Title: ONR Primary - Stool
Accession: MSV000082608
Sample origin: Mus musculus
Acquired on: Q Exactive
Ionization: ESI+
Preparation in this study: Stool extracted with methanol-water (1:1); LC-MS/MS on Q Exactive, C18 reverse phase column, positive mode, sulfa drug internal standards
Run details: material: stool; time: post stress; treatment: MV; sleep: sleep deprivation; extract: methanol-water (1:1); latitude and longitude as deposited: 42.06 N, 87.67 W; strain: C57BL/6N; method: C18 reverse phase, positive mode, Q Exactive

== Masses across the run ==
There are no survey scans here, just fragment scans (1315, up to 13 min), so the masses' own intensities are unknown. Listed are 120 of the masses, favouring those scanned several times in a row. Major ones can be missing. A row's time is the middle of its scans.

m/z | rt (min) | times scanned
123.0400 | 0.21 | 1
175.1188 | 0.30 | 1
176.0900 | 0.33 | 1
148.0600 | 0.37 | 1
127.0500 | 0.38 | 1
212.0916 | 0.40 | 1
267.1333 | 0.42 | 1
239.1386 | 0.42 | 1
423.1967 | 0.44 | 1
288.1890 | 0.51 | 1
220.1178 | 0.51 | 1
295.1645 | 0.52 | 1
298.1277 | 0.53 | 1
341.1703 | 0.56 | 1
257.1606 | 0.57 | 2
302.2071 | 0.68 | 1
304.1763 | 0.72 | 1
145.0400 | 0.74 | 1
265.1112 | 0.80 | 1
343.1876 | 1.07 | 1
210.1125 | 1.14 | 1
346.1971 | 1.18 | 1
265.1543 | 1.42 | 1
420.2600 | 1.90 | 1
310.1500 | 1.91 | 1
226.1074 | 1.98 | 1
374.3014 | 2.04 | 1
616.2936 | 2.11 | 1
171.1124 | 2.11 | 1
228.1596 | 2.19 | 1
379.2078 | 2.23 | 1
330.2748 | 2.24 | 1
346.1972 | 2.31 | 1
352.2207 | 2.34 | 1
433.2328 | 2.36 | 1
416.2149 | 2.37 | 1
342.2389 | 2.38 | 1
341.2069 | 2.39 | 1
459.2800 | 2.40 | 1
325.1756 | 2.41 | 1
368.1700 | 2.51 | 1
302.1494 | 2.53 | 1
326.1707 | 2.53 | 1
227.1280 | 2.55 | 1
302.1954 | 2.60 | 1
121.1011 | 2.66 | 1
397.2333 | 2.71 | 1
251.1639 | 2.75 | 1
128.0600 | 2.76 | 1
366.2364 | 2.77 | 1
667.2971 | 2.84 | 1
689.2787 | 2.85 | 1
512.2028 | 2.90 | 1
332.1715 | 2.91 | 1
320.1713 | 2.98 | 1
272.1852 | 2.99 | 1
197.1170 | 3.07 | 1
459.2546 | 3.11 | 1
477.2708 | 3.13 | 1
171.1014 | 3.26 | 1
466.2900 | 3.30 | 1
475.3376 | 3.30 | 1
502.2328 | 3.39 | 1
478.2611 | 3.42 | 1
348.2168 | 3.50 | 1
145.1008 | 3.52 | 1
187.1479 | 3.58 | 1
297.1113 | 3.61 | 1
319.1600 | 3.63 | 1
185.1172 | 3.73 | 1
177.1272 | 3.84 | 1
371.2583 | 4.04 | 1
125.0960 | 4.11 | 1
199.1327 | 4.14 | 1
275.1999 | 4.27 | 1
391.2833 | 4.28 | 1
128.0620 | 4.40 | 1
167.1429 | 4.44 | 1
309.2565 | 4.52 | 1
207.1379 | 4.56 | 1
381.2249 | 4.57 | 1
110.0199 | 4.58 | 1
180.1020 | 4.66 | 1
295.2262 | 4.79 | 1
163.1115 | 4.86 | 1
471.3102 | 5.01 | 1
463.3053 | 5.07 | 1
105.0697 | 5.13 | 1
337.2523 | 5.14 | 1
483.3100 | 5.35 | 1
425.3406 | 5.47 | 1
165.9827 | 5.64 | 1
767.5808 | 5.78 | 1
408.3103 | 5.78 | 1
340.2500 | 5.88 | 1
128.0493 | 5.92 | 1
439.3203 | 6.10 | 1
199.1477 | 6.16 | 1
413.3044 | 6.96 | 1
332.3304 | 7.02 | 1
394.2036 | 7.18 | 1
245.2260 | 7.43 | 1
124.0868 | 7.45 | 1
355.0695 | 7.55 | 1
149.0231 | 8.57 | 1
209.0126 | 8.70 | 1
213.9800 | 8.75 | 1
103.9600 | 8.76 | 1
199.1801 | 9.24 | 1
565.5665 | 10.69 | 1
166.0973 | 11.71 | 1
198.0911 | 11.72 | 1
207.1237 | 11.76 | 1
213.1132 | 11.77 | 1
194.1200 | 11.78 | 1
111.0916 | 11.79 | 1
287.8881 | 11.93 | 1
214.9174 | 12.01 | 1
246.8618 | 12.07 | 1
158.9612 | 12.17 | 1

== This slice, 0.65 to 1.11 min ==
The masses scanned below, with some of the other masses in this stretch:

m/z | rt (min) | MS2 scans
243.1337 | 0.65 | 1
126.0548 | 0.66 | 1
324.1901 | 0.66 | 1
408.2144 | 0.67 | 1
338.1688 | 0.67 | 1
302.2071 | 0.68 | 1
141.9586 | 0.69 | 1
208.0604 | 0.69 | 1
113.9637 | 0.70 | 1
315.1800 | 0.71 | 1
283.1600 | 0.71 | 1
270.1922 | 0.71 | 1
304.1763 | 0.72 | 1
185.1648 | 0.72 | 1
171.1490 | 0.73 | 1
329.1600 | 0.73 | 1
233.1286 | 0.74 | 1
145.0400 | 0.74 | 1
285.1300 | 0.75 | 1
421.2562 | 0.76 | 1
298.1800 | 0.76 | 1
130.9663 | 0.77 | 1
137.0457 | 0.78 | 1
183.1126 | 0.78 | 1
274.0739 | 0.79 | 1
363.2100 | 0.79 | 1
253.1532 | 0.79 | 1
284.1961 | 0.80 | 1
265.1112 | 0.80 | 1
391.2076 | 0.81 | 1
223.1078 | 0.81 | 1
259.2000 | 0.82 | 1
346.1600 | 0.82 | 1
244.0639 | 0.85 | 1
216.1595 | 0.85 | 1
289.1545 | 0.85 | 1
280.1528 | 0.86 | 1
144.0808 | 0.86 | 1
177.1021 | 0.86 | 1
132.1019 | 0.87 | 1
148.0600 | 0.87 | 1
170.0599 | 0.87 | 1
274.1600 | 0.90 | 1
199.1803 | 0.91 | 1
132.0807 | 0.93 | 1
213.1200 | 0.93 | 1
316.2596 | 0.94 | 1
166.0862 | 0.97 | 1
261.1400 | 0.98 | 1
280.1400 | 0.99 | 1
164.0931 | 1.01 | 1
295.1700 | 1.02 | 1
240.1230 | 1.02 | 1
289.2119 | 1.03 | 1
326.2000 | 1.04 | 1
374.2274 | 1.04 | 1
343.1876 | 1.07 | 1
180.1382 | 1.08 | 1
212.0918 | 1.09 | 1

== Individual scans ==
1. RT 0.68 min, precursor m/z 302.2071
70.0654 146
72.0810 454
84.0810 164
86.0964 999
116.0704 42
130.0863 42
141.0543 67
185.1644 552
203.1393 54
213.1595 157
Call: [M+H]+ of C14H27N3O4; a weak lead is Ile-Val-Ala, CCC(C)C(N)C(=O)NC(C(=O)NC(C)C(=O)O)C(C)C or something close to it. Confidence 0.51.
Ranked candidates for C14H27N3O4 [M+H]+: Ile-Val-Ala, CCC(C)C(N)C(=O)NC(C(=O)NC(C)C(=O)O)C(C)C: 24%; Val-Ile-Ala, CCC(C)C(NC(=O)C(N)C(C)C)C(=O)NC(C)C(=O)O: 4%; Leu-Val-Ala, CC(C)CC(N)C(=O)NC(C(=O)NC(C)C(=O)O)C(C)C: 3%; other: 69%
Annotated peaks: 213.1595 = C11H21N2O2+; 203.1393 = C9H19N2O3+; 185.1644 = C10H21N2O+; 141.0543 = C7H9O3+; 130.0863 = C6H12NO2+; 116.0704 = C5H10NO2+; 86.0964 = C5H12N+; 84.0810 = C5H10N+; 72.0810 = C4H10N+; 70.0654 = C4H8N+

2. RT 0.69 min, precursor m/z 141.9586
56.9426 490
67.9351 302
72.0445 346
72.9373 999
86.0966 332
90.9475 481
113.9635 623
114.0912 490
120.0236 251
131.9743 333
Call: Reads as iron adduct ion (FeC3H4NO2+). This scan alone may not settle the call. Confidence 0.95.

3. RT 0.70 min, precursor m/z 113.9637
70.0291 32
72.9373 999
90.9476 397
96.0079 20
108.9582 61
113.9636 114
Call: Reads as iron adduct ion (FeC2H4NO+). Confidence 0.97.

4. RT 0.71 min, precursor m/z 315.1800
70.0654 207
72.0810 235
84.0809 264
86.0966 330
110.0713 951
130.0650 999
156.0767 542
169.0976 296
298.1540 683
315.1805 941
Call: C17H23N4O2+; most likely C17H22N4O2 as [M+H]+. No structure assigned. Confidence 0.75.
Annotated peaks: 315.1805 = C17H23N4O2+ precursor; 298.1540 = C17H20N3O2+; 169.0976 = C8H13N2O2+; 156.0767 = C6H10N3O2+; 130.0650 = C9H8N+; 110.0713 = C5H8N3+; 86.0966 = C5H12N+; 84.0809 = C5H10N+; 72.0810 = C4H10N+; 70.0654 = C4H8N+

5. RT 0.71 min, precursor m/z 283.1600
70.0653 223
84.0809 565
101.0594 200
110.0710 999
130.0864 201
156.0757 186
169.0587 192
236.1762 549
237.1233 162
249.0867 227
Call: Small ions: 110.0710 C5H8N3+, 84.0809 C5H10N+, 70.0653 C4H8N+. Often a marker: 110.0710 (histidine immonium), 84.0809 (lysine or pipecolate immonium), 70.0653 (proline immonium); isomers are possible.

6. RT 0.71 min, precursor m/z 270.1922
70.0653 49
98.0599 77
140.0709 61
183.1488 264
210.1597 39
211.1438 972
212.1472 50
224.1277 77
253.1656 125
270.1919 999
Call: C12H24N5O2+; most likely C12H23N5O2 as [M+H]+. No structure assigned. Confidence 0.96. Likely class: Carboxylic acids and derivatives.
Ranked candidates for C12H23N5O2 [M+H]+: cyclo(L-Leu-Arg), CC(C)CC1NC(=O)C(CCCNC(=N)N)NC1=O: 44%; CCC(C)C1NC(=O)C(CCCNC(=N)N)NC1=O (in silico): 7%; other: 49%
Annotated peaks: 270.1919 = C12H24N5O2+ precursor; 253.1656 = C12H21N4O2+; 211.1438 = C11H19N2O2+; 210.1597 = C11H20N3O+; 183.1488 = C10H19N2O+; 140.0709 = C7H10NO2+; 98.0599 = C5H8NO+; 70.0653 = C4H8N+

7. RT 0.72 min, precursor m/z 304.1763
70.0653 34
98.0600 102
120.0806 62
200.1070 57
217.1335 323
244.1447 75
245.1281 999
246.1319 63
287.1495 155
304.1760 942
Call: The ion is C15H22N5O2+. Confidence 1.00.
Annotated peaks: 304.1760 = C15H22N5O2+ precursor; 287.1495 = C15H19N4O2+; 245.1281 = C14H17N2O2+; 244.1447 = C14H18N3O+; 217.1335 = C13H17N2O+; 200.1070 = C13H14NO+; 120.0806 = C8H10N+; 98.0600 = C5H8NO+

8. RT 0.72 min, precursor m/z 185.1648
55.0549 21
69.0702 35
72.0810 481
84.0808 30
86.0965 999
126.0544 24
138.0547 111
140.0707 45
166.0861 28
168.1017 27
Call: The ion is C10H21N2O+. Confidence 1.00. Likely class: Carboxylic acids and derivatives.
Annotated peaks: 86.0965 = C5H12N+; 72.0810 = C4H10N+

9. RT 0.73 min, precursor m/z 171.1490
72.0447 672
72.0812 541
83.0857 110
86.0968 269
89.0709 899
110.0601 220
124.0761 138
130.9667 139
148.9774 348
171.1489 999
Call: C9H19N2O+; most likely C9H18N2O as [M+H]+. No structure assigned. Confidence 0.96.
Annotated peaks: 171.1489 = C9H19N2O+ precursor; 89.0709 = C3H9N2O+; 86.0968 = C5H12N+; 83.0857 = C6H11+; 72.0812 = C4H10N+; 72.0447 = C3H6NO+

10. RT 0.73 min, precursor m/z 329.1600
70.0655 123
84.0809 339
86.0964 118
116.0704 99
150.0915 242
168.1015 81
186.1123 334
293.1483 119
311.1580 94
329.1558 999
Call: Ranked ion formulas (unconfirmed): C17H21N4O3+, score 0.75. If right, neutral C17H20N4O3, [M+H]+. Assuming C17H21N4O3+: assigned ions: 186.1123 C9H16NO3+, 168.1015 C9H14NO2+, 150.0915 C9H12NO+, 116.0704 C5H10NO2+, 86.0964 C5H12N+, 84.0809 C5H10N+, 70.0655 C4H8N+.

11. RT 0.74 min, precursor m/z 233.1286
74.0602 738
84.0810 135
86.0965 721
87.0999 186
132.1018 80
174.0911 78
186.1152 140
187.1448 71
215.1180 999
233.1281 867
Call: Ion formula probably C13H17N2O2+. This scan alone may not settle the call. Confidence 0.74.
Annotated peaks: 233.1281 = C13H17N2O2+ precursor; 215.1180 = C13H15N2O+; 186.1152 = C12H14N2+•; 174.0911 = C11H12NO+; 86.0965 = C5H12N+; 84.0810 = C5H10N+; 74.0602 = C3H8NO+

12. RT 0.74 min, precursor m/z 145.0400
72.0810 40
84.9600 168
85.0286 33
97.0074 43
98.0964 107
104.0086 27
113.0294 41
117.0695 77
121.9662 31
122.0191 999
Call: Not annotated.

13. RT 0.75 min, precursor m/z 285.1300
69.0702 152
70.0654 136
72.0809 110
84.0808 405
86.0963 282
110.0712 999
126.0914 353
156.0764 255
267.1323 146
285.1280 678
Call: Ranked ion formulas (unconfirmed): C10H17N6O4+, score 0.23. Small ions: 156.0764 C6H10N3O2+, 110.0712 C5H8N3+, 84.0808 C5H10N+, 72.0809 C4H10N+, 70.0654 C4H8N+, 69.0702 C5H9+. Often a marker: 110.0712 (histidine immonium), 84.0808 (lysine or pipecolate immonium); isomers are possible.

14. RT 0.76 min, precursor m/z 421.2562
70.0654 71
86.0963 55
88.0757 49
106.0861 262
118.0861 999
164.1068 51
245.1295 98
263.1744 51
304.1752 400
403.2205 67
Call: Small ions: 164.1068 C10H14NO+, 118.0861 C5H12NO2+, 106.0861 C4H12NO2+, 86.0963 C5H12N+, 70.0654 C4H8N+.

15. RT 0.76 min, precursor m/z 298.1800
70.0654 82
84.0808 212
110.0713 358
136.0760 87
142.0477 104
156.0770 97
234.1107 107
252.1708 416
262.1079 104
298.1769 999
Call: Small ions: 136.0760 C8H10NO+, 110.0713 C5H8N3+, 84.0808 C5H10N+, 70.0654 C4H8N+. Often a marker: 136.0760 (tyrosine immonium), 110.0713 (histidine immonium), 84.0808 (lysine or pipecolate immonium); isomers are possible.

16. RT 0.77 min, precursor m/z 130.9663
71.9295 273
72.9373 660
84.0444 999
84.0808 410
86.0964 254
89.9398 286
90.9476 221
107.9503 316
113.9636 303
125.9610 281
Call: Reads as inorganic or metal-containing ion. Confidence 0.80.

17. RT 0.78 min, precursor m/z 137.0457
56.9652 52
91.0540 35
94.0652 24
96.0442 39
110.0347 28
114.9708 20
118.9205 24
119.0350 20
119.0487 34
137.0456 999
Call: C5H5N4O+; most likely C5H4N4O as [M+H]+. No structure assigned.

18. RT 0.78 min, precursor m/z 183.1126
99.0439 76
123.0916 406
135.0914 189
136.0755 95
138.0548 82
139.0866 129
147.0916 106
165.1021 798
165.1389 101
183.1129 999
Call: The ion is C9H15N2O2+. Confidence 0.95.
Annotated peaks: 183.1129 = C9H15N2O2+ precursor; 165.1021 = C9H13N2O+; 147.0916 = C9H11N2+; 139.0866 = C7H11N2O+; 138.0548 = C7H8NO2+; 136.0755 = C8H10NO+; 135.0914 = C8H11N2+; 123.0916 = C7H11N2+; 99.0439 = C5H7O2+

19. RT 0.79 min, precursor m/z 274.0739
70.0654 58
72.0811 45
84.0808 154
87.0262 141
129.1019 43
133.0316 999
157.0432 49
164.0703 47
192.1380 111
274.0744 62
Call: Ion formula probably C11H16NO5S+. This scan alone may not settle the call. Confidence 0.75.
Annotated peaks: 274.0744 = C11H16NO5S+ precursor; 164.0703 = C9H10NO2+; 133.0316 = C5H9O2S+; 87.0262 = C4H7S+; 84.0808 = C5H10N+; 72.0811 = C4H10N+; 70.0654 = C4H8N+

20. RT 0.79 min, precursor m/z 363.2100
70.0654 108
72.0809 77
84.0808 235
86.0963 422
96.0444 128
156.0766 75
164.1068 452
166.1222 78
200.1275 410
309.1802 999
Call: Ion formula probably C16H31N2O7+. This scan alone may not settle the call. Confidence 0.67.
Annotated peaks: 309.1802 = C16H25N2O4+; 200.1275 = C10H18NO3+; 166.1222 = C10H16NO+; 164.1068 = C10H14NO+; 96.0444 = C5H6NO+; 86.0963 = C5H12N+; 84.0808 = C5H10N+; 72.0809 = C4H10N+; 70.0654 = C4H8N+

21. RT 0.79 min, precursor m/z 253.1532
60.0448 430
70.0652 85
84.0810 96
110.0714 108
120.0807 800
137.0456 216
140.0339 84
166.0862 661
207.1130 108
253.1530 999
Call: C11H22N2NaO3+; most likely C11H22N2O3 as [M+Na]+. No structure assigned. Confidence 0.80. Likely class: Carboxylic acids and derivatives.
Annotated peaks: 253.1530 = C11H22N2NaO3+ precursor; 166.0862 = C9H12NO2+; 120.0807 = C8H10N+; 84.0810 = C5H10N+; 70.0652 = C4H8N+; 60.0448 = C2H6NO+

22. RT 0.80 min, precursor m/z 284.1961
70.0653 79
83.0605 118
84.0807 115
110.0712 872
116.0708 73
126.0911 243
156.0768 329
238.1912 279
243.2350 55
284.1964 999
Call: C14H26N3O3+; most likely C14H25N3O3 as [M+H]+. No structure assigned. Confidence 0.76.
Annotated peaks: 284.1964 = C14H26N3O3+ precursor; 238.1912 = C13H24N3O+; 156.0768 = C6H10N3O2+; 126.0911 = C7H12NO+; 116.0708 = C5H10NO2+; 110.0712 = C5H8N3+; 84.0807 = C5H10N+; 83.0605 = C4H7N2+; 70.0653 = C4H8N+

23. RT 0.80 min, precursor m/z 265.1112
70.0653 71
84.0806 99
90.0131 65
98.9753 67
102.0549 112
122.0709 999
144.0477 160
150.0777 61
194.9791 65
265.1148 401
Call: The ion is C12H17N4OS+. Confidence 1.00. Likely class: Diazines.
Annotated peaks: 144.0477 = C6H10NOS+; 122.0709 = C6H8N3+; 84.0806 = C5H10N+; 70.0653 = C4H8N+

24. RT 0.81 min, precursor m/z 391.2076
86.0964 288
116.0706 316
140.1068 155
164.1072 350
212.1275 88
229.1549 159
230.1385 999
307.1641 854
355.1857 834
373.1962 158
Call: C17H31N2O8+; most likely C17H30N2O8 as [M+H]+. No structure assigned. Confidence 0.96.
Ranked candidates for C17H30N2O8 [M+H]+: CC(C)CC(NCC(=O)C(O)C(O)C(O)CO)C(=O)N1CCCC1C(=O)O (in silico): 15%; other: 85%
Annotated peaks: 373.1962 = C17H29N2O7+; 355.1857 = C17H27N2O6+; 307.1641 = C16H23N2O4+; 230.1385 = C11H20NO4+; 229.1549 = C11H21N2O3+; 212.1275 = C11H18NO3+; 164.1072 = C10H14NO+; 140.1068 = C8H14NO+; 116.0706 = C5H10NO2+; 86.0964 = C5H12N+

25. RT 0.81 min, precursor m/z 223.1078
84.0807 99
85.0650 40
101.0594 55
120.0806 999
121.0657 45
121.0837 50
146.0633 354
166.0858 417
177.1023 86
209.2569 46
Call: Likely Glycyl-phenylalanine, NCC(=O)NC(Cc1ccccc1)C(=O)O or a close isomer (C11H14N2O3, [M+H]+). Confidence 0.90.
Annotated peaks: 177.1023 = C10H13N2O+; 166.0858 = C9H12NO2+; 121.0657 = C8H9O+; 120.0806 = C8H10N+; 101.0594 = C5H9O2+; 85.0650 = C5H9O+; 84.0807 = C5H10N+

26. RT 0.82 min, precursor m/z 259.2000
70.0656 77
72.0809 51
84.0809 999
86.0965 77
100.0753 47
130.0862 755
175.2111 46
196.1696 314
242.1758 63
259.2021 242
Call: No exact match. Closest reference: Lys-C8:0, CCCCCCCC(=O)NC(CCCCN)C(=O)O ([M+H]+ 273.2173), shifted by -14.0157 (-CH2). Formula C13H26N2O3, [M+H]+. Most simply one CH2 fewer (demethylated form or lower homolog), position undetermined. Treat the relationship as a lead only.
Annotated peaks: 259.2021 = C13H27N2O3+ precursor; 242.1758 = C13H24NO3+; 196.1696 = C12H22NO+; 130.0862 = C6H12NO2+; 86.0965 = C5H12N+; 84.0809 = C5H10N+; 72.0809 = C4H10N+; 70.0656 = C4H8N+

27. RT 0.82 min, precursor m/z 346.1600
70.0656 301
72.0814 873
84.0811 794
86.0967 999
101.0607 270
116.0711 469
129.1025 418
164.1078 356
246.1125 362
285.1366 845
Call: Small ions: 129.1025 C6H13N2O+, 116.0711 C5H10NO2+, 86.0967 C5H12N+, 84.0811 C5H10N+, 72.0814 C4H10N+, 70.0656 C4H8N+. Often a marker: 86.0967 (leucine or isoleucine immonium), 84.0811 (lysine or pipecolate immonium), 70.0656 (proline immonium); isomers are possible.

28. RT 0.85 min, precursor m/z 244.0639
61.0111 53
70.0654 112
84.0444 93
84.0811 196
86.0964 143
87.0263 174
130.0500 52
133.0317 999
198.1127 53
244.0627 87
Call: C10H14NO4S+; most likely C10H13NO4S as [M+H]+. No structure assigned. This scan alone may not settle the call. Confidence 0.71.
Annotated peaks: 244.0627 = C10H14NO4S+ precursor; 133.0317 = C5H9O2S+; 130.0500 = C5H8NO3+; 87.0263 = C4H7S+; 84.0811 = C5H10N+; 84.0444 = C4H6NO+; 70.0654 = C4H8N+; 61.0111 = C2H5S+

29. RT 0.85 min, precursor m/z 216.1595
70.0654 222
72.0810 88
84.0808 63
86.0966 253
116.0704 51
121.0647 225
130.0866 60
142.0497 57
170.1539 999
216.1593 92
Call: C11H22NO3+; most likely C11H21NO3 as [M+H]+. No structure assigned. Confidence 0.98.
Ranked candidates for C11H21NO3 [M+H]+: CCC(C)C(NC(C)CC(C)=O)C(=O)O: 9%; CC(=O)CC(C)NC(CC(C)C)C(=O)O: 3%; other: 88%
Annotated peaks: 216.1593 = C11H22NO3+ precursor; 170.1539 = C10H20NO+; 130.0866 = C6H12NO2+; 121.0647 = C8H9O+; 116.0704 = C5H10NO2+; 86.0966 = C5H12N+; 84.0808 = C5H10N+; 72.0810 = C4H10N+; 70.0654 = C4H8N+

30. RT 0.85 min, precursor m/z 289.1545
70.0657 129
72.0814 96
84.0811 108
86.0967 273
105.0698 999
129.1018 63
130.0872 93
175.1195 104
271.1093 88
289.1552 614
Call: Ion formula probably C16H21N2O3+. Confidence 0.83.
Annotated peaks: 289.1552 = C16H21N2O3+ precursor; 130.0872 = C6H12NO2+; 129.1018 = C6H13N2O+; 105.0698 = C8H9+; 86.0967 = C5H12N+; 84.0811 = C5H10N+; 72.0814 = C4H10N+; 70.0657 = C4H8N+

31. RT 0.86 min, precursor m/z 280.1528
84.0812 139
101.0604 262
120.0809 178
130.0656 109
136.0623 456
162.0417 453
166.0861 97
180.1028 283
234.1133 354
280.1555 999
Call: Ion formula probably C15H22NO4+. This scan alone may not settle the call.

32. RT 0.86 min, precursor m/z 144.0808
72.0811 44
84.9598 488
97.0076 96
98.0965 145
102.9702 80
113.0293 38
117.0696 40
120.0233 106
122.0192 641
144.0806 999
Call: Small ions: 117.0696 C9H9+.

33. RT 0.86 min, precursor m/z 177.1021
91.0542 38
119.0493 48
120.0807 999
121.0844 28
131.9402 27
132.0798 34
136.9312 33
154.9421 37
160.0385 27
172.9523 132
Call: C10H13N2O+; most likely C10H12N2O as [M+H]+. No structure assigned. This scan alone may not settle the call. Confidence 0.76.
Ranked candidates for C10H12N2O [M+H]+: 2-amino-1-(2,3-dihydroindol-1-yl)ethanone, NCC(=O)N1CCc2ccccc21: 14%; other: 86%
Annotated peaks: 120.0807 = C8H10N+; 119.0493 = C8H7O+

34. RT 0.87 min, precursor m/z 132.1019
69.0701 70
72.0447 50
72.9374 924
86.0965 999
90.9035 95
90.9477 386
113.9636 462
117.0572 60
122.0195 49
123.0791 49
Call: C6H14NO2+; most likely C6H13NO2 as [M+H]+. No structure assigned. Some main peaks are unassigned, so the spectrum may be mixed.

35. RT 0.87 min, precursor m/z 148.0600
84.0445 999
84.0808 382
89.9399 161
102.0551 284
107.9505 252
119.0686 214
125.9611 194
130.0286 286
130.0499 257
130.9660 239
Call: Likely glutamic acid, NC(CCC(=O)O)C(=O)O (C5H9NO4, [M+H]+).

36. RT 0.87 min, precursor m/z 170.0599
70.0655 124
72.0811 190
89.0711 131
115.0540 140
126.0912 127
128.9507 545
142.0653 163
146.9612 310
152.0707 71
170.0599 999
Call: Ion formula probably C11H8NO+.

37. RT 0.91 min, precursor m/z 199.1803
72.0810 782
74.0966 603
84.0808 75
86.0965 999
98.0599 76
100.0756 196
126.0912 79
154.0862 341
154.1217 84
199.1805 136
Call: The ion is C11H23N2O+. Confidence 0.97.
Annotated peaks: 199.1805 = C11H23N2O+ precursor; 154.1217 = C9H16NO+; 126.0912 = C7H12NO+; 100.0756 = C5H10NO+; 98.0599 = C5H8NO+; 86.0965 = C5H12N+; 84.0808 = C5H10N+; 74.0966 = C4H12N+; 72.0810 = C4H10N+

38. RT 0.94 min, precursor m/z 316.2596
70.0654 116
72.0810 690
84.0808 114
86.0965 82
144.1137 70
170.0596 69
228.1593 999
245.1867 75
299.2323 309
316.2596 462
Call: C16H34N3O3+; most likely C16H33N3O3 as [M+H]+. No structure assigned. Confidence 0.94.
Ranked candidates for C16H33N3O3 [M+H]+: NCCCCNCCCNC(=O)CCCCCCCC(=O)O (in silico): 14%; NCCCNCCCCNC(=O)CCCCCCCC(=O)O (in silico): 6%; other: 80%
Annotated peaks: 316.2596 = C16H34N3O3+ precursor; 299.2323 = C16H31N2O3+; 245.1867 = C12H25N2O3+; 228.1593 = C12H22NO3+; 144.1137 = C6H14N3O+; 86.0965 = C5H12N+; 84.0808 = C5H10N+; 72.0810 = C4H10N+; 70.0654 = C4H8N+

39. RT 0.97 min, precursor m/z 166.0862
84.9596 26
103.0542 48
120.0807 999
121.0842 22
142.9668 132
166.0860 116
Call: The ion is C9H12NO2+. Confidence 1.00. Likely class: Carboxylic acids and derivatives.
Annotated peaks: 166.0860 = C9H12NO2+ precursor; 120.0807 = C8H10N+; 103.0542 = C8H7+

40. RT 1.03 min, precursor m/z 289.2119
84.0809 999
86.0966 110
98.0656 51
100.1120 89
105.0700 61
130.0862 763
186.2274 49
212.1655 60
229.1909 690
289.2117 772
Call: C14H29N2O4+; most likely C14H28N2O4 as [M+H]+. No structure assigned. Confidence 0.94.
Annotated peaks: 289.2117 = C14H29N2O4+ precursor; 229.1909 = C12H25N2O2+; 130.0862 = C6H12NO2+; 105.0700 = C8H9+; 100.1120 = C6H14N+; 86.0966 = C5H12N+; 84.0809 = C5H10N+

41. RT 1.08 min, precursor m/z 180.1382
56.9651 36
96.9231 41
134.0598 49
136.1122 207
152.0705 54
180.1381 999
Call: The ion is C11H18NO+. Confidence 0.96.
Annotated peaks: 180.1381 = C11H18NO+ precursor; 136.1122 = C9H14N+

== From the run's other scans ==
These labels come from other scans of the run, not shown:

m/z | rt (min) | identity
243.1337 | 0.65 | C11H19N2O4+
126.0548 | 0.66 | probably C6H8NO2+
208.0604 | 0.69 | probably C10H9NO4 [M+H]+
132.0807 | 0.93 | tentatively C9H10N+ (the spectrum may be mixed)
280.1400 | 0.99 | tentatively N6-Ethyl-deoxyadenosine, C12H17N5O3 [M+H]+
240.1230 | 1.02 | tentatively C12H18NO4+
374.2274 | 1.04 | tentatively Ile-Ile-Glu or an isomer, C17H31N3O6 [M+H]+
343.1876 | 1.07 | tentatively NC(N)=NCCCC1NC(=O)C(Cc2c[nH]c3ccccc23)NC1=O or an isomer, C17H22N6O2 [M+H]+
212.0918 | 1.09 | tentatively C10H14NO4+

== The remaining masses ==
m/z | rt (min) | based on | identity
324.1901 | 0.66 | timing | probably [M+Na]+ of the molecule that gives 302.2071 (tentatively Ile-Val-Ala or an isomer)
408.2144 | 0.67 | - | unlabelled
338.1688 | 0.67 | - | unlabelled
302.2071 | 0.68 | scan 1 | tentatively Ile-Val-Ala or an isomer, C14H27N3O4 [M+H]+
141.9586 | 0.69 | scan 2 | probably an iron adduct ion
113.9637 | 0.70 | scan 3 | probably an iron adduct ion
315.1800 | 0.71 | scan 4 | probably C17H22N4O2 [M+H]+
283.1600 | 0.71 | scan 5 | unlabelled
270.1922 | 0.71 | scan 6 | probably C12H23N5O2 [M+H]+
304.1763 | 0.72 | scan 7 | C15H22N5O2+
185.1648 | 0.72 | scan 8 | C10H21N2O+
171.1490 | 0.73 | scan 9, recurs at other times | probably C9H18N2O [M+H]+ (perhaps background, or a peak's tail)
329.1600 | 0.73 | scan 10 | unlabelled
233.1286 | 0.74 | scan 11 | tentatively C13H17N2O2+
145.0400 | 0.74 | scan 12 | unlabelled
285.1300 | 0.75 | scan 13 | unlabelled
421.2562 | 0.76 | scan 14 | unlabelled
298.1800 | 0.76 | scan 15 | unlabelled
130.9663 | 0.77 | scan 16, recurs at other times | probably an inorganic or metal-containing ion (perhaps background, or a peak's tail)
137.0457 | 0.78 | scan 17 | probably C5H4N4O [M+H]+
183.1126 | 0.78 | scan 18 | C9H15N2O2+
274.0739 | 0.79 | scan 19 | tentatively C11H16NO5S+
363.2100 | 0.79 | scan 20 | tentatively C16H31N2O7+
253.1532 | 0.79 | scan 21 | probably C11H22N2O3 [M+Na]+
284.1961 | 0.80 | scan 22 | probably C14H25N3O3 [M+H]+
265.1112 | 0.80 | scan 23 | C12H17N4OS+
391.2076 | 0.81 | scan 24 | probably C17H30N2O8 [M+H]+
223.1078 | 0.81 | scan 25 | likely Glycyl-phenylalanine or an isomer, C11H14N2O3 [M+H]+
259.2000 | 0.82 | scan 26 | probably C13H26N2O3 [M+H]+
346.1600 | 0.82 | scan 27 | unlabelled
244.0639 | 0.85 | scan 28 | probably C10H13NO4S [M+H]+
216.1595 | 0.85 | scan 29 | probably C11H21NO3 [M+H]+
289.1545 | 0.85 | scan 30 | tentatively C16H21N2O3+
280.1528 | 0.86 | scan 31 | tentatively C15H22NO4+
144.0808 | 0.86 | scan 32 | unlabelled
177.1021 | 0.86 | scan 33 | probably C10H12N2O [M+H]+
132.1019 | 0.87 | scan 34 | probably C6H13NO2 [M+H]+ (the spectrum may be mixed)
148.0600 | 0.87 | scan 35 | likely glutamic acid, C5H9NO4 [M+H]+
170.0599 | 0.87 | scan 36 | tentatively C11H8NO+
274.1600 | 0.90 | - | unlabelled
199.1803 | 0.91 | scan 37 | C11H23N2O+
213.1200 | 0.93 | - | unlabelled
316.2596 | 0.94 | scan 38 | probably C16H33N3O3 [M+H]+
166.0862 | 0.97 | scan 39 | C9H12NO2+
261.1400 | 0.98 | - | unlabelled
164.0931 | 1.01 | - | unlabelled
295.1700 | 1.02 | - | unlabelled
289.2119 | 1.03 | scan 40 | probably C14H28N2O4 [M+H]+
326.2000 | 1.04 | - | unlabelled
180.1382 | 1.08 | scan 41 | C11H18NO+

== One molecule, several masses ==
- At 0.68 min, 2 masses probably come from one molecule, tentatively Ile-Val-Ala or an isomer (C14H27N3O4): 302.2071 [M+H]+ and 324.1901 [M+Na]+.